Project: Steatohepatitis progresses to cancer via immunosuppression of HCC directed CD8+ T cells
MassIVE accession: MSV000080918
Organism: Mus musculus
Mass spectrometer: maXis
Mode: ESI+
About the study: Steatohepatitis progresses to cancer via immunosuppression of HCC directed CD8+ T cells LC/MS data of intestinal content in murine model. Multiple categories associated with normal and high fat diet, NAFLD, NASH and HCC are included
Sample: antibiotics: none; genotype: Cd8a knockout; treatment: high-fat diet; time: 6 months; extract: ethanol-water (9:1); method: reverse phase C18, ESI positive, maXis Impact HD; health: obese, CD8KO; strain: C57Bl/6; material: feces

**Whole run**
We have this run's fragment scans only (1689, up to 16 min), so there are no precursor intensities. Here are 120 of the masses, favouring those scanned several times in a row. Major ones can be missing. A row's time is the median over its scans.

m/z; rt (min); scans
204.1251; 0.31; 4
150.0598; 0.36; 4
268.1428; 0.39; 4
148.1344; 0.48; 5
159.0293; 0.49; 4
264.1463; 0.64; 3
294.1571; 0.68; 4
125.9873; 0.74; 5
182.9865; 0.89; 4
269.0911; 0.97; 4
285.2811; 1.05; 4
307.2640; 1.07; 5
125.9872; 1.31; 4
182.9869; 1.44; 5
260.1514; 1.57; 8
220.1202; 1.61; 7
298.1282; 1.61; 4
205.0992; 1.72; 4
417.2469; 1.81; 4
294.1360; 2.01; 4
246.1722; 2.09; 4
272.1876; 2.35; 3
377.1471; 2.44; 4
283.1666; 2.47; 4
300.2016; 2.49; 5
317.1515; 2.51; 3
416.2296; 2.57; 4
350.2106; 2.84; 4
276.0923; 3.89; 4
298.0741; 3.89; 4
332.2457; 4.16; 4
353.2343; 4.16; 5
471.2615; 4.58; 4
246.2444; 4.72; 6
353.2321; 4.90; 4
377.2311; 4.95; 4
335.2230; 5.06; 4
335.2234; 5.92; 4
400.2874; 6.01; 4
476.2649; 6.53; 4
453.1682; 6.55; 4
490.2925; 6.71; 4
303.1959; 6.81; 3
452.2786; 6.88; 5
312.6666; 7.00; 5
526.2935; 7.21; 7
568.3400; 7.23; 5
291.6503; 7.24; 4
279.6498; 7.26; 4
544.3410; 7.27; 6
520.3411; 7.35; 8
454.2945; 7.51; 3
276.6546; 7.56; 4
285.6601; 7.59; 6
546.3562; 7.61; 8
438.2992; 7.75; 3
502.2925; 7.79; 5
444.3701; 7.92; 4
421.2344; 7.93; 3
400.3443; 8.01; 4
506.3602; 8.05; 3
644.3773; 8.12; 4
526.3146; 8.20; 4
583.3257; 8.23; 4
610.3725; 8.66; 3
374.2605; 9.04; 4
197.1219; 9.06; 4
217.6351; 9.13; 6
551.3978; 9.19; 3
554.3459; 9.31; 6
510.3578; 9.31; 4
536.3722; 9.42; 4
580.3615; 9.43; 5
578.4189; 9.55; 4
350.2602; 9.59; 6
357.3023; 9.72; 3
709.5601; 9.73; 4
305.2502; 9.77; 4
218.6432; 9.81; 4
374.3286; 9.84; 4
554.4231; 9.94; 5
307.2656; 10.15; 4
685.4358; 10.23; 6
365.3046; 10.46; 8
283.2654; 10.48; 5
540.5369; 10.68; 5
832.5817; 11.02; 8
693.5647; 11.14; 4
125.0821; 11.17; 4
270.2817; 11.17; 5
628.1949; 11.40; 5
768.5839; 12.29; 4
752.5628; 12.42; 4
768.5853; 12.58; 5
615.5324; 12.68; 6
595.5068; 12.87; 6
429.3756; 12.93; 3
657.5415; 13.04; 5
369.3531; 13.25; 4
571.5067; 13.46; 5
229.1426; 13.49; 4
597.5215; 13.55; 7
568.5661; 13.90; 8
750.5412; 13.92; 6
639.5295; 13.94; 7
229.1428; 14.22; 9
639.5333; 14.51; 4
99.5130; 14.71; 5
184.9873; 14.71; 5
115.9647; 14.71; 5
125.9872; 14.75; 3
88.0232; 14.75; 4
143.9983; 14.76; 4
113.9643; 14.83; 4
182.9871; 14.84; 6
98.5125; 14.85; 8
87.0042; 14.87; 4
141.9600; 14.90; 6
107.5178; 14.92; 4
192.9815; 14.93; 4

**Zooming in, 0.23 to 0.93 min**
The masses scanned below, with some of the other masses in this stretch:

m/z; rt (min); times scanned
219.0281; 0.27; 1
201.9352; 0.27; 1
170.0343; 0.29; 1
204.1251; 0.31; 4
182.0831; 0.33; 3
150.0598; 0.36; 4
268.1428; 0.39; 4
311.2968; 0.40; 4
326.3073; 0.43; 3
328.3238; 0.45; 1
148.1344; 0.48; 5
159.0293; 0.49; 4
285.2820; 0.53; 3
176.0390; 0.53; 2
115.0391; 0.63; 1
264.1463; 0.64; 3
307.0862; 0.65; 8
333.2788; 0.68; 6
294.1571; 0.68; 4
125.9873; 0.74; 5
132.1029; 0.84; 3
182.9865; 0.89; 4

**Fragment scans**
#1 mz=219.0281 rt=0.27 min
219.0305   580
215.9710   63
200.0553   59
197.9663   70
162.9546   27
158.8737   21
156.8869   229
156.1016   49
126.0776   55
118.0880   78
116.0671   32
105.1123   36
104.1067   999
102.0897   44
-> Reads as inorganic or metal-containing ion. This scan alone may not settle the call. Estimated probability 0.74.

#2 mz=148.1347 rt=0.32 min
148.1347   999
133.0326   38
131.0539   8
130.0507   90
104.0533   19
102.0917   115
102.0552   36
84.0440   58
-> Tentative composition C7H18NO2+. This scan alone may not settle the call.

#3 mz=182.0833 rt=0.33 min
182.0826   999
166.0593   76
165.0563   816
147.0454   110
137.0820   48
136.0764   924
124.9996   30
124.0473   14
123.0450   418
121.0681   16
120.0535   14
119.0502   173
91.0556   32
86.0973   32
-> Likely Tyrosine, NC(Cc1ccc(O)cc1)C(=O)O (C9H11NO3, [M+H]+). Estimated probability 0.90. Likely class: Carboxylic acids and derivatives.
Peak assignments:
  m/z 119.0502 C8H7O+
  m/z 123.0450 C7H7O2+
  m/z 136.0764 C8H10NO+ tyrosine immonium
  m/z 147.0454 C9H7O2+
  m/z 165.0563 C9H9O3+
  m/z 182.0826 C9H12NO3+ precursor
Candidates for C9H11NO3 [M+H]+, with the chance of each:
  Tyrosine, NC(Cc1ccc(O)cc1)C(=O)O, p=90%
  none of these, p=10%

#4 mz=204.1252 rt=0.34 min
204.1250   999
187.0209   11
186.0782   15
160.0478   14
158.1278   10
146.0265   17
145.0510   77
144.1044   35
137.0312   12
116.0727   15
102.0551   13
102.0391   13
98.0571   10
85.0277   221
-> Ion formula C9H18NO4+; adduct and structure open. This scan alone may not settle the call. Estimated probability 0.97.
Peak assignments:
  m/z 85.0277 C4H5O2+
  m/z 102.0551 C4H8NO2+
  m/z 116.0727 C5H10NO2+
  m/z 144.1044 C7H14NO2+
  m/z 145.0510 C6H9O4+
  m/z 204.1250 C9H18NO4+ precursor

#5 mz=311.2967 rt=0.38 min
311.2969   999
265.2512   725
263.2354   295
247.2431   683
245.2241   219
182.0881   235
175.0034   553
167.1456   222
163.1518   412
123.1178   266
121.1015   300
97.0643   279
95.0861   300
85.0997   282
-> Ion formula C20H39O2+; adduct and structure open.

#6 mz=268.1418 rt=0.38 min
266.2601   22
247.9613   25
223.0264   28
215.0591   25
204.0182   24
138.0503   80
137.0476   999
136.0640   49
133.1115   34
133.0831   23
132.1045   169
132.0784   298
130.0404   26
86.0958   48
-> By mass alone: 132.1045 C6H14NO2+. Formula: undetermined. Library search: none.

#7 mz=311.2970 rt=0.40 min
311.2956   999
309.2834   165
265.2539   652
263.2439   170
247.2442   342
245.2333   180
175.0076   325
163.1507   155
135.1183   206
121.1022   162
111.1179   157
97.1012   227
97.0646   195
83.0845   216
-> Mass differences fit C2H6O to 265.2539. By mass alone: 111.1179 C8H15+, 97.1012 C7H13+, 83.0845 C6H11+. Formula: undetermined. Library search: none.

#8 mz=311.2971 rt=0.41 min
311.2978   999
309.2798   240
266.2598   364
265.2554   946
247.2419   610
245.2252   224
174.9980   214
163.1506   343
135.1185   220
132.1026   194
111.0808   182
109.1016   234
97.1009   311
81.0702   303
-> Tentative composition C20H39O2+. May be an in-source fragment. Estimated probability 0.84.
Peak assignments:
  m/z 81.0702 C6H9+
  m/z 97.1009 C7H13+
  m/z 109.1016 C8H13+
  m/z 111.0808 C7H11O+
  m/z 135.1185 C10H15+
  m/z 163.1506 C12H19+
  m/z 245.2252 C18H29+
  m/z 247.2419 C18H31+
  m/z 265.2554 C18H33O+
  m/z 311.2978 C20H39O2+ precursor

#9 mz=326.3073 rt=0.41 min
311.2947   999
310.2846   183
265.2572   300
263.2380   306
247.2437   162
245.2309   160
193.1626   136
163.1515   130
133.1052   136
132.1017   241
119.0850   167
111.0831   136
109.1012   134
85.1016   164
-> Tentative composition C20H40NO2+.

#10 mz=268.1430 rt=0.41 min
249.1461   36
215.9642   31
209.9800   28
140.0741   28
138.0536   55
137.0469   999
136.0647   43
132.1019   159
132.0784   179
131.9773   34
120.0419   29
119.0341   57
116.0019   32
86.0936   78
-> Tentative composition C10H22NO7+. This ion alone may not settle the call. Estimated probability 0.51.
Peak assignments:
  m/z 119.0341 C4H7O4+
  m/z 132.1019 C6H14NO2+
  m/z 137.0469 C4H9O5+

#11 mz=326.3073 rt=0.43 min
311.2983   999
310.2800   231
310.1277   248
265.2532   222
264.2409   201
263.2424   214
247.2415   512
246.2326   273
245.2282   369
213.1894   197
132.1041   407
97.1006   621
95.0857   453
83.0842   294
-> Tentative composition C20H40NO2+.

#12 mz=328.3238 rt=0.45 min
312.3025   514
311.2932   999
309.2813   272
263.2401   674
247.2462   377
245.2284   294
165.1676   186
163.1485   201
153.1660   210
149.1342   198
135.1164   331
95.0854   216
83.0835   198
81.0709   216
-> Tentative composition C20H42NO2+. Estimated probability 0.66.
Peak assignments:
  m/z 81.0709 C6H9+
  m/z 95.0854 C7H11+
  m/z 135.1164 C10H15+
  m/z 149.1342 C11H17+
  m/z 153.1660 C11H21+
  m/z 163.1485 C12H19+
  m/z 247.2462 C18H31+
  m/z 311.2932 C20H39O2+

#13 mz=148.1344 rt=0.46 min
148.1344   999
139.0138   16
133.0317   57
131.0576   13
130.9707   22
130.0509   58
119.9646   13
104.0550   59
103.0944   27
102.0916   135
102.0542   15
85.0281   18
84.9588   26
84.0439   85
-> Ion formula C7H18NO2+; adduct and structure open. This scan alone may not settle the call.

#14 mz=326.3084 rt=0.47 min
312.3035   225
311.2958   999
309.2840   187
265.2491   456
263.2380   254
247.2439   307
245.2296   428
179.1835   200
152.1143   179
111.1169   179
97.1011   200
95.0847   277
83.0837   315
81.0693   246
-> Ion formula C20H40NO2+; adduct and structure open.

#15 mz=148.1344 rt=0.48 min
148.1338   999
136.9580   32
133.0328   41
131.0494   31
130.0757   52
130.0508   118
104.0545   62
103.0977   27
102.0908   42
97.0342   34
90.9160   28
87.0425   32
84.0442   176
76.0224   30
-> Ion formula C7H18NO2+; adduct and structure open. This scan alone may not settle the call.

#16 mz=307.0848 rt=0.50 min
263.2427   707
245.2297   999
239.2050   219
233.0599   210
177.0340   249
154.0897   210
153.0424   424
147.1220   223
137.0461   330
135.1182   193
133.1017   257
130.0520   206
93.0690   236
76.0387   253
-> Tentative composition C14H12N4NaO3+. This ion alone may not settle the call. Much of the strong signal is not assigned to this ion.

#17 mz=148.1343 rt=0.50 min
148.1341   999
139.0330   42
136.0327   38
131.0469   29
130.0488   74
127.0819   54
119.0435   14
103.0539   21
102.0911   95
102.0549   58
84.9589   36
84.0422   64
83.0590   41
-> Ion formula C7H18NO2+; adduct and structure open. This scan alone may not settle the call.

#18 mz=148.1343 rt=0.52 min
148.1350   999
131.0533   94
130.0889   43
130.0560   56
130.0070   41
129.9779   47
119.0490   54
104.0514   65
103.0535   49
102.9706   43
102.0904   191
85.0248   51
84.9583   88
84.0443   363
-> Ion formula C7H18NO2+; adduct and structure open. This scan alone may not settle the call.

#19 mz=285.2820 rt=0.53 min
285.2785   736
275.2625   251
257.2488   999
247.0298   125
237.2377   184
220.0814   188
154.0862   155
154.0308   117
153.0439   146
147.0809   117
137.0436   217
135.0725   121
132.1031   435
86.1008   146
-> Tentative composition C18H37O2+. This scan alone may not settle the call. Much of the strong signal is not assigned to this ion.

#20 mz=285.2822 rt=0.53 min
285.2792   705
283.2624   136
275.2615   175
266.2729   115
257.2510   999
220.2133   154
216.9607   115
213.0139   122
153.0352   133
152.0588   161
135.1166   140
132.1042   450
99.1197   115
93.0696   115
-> Ion formula C18H37O2+; adduct and structure open. This scan alone may not settle the call.

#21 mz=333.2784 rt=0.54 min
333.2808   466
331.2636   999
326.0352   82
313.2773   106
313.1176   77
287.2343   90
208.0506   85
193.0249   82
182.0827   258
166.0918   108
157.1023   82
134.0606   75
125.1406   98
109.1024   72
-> Tentative composition C22H37O2+. This scan alone may not settle the call.

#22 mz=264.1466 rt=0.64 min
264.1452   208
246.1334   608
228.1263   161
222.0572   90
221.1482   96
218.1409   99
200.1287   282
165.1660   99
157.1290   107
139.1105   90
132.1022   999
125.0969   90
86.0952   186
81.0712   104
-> Ion formula C11H22NO6+; adduct and structure open. This scan alone may not settle the call. Estimated probability 0.94.
Peak assignments:
  m/z 81.0712 C6H9+
  m/z 86.0952 C5H12N+
  m/z 125.0969 C8H13O+
  m/z 132.1022 C6H14NO2+
  m/z 200.1287 C10H18NO3+
  m/z 218.1409 C10H20NO4+
  m/z 228.1263 C11H18NO4+
  m/z 246.1334 C11H20NO5+
  m/z 264.1452 C11H22NO6+ precursor

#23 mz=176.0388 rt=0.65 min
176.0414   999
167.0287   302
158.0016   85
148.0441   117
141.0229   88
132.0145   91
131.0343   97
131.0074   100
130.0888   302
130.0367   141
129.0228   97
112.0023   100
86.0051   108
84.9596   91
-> Mass differences fit CO to 148.0441. Formula: undetermined. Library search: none.

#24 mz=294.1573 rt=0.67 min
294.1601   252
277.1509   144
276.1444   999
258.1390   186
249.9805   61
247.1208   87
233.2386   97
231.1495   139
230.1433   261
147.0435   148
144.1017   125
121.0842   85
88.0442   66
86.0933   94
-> Ion C12H24NO7+, likely [M+H]+ of C12H23NO7; structure open. This scan alone may not settle the call. Estimated probability 0.75.
Peak assignments:
  m/z 144.1017 C7H14NO2+
  m/z 147.0435 C9H7O2+
  m/z 247.1208 C11H19O6+
  m/z 276.1444 C12H22NO6+
  m/z 294.1601 C12H24NO7+ precursor

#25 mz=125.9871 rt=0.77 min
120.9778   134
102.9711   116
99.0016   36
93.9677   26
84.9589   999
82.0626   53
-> Probably not a sample metabolite as such: calcium adduct ion, CaC3H4NO2+. Estimated probability 0.65.

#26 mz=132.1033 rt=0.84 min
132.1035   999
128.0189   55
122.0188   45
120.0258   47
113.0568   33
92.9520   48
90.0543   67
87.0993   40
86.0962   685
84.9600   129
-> Tentatively Leucine, CC(C)CC(N)C(=O)O or a related isomer (C6H13NO2, [M+H]+). Estimated probability 0.60. Likely class: Carboxylic acids and derivatives.
Peak assignments:
  m/z 86.0962 C5H12N+
  m/z 90.0543 C3H8NO2+
  m/z 132.1035 C6H14NO2+ precursor

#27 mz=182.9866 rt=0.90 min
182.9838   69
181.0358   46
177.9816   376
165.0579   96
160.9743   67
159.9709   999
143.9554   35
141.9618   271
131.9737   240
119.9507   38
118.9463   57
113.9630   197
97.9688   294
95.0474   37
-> Reads as inorganic or metal-containing ion. Estimated probability 0.80.

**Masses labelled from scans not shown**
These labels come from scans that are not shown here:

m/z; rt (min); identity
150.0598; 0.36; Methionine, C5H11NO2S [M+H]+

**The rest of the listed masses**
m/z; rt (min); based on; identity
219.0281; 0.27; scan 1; probably an inorganic or metal-containing ion
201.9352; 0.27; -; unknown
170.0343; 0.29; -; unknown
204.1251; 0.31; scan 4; probably C9H18NO4+
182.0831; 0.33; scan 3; likely Tyrosine, C9H11NO3 [M+H]+
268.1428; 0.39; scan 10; tentatively C10H22NO7+
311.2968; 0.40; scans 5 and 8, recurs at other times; probably C20H39O2+ (perhaps background, or a peak's tail)
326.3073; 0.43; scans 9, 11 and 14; tentatively C20H40NO2+
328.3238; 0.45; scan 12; tentatively C20H42NO2+
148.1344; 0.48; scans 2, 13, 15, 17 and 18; tentatively C7H18NO2+
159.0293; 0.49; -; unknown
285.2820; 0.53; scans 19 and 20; tentatively C18H37O2+ (the spectrum may be mixed)
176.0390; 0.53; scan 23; unknown
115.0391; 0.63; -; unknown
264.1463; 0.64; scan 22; probably C11H22NO6+
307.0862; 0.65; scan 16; tentatively C14H12N4NaO3+ (the spectrum may be mixed)
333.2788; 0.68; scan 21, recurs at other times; tentatively C22H37O2+ (perhaps background, or a peak's tail)
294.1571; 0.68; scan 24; probably C12H23NO7 [M+H]+
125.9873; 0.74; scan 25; probably a calcium adduct ion
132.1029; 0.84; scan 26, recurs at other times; tentatively Leucine or an isomer, C6H13NO2 [M+H]+ (perhaps background, or a peak's tail)
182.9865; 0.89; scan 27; probably an inorganic or metal-containing ion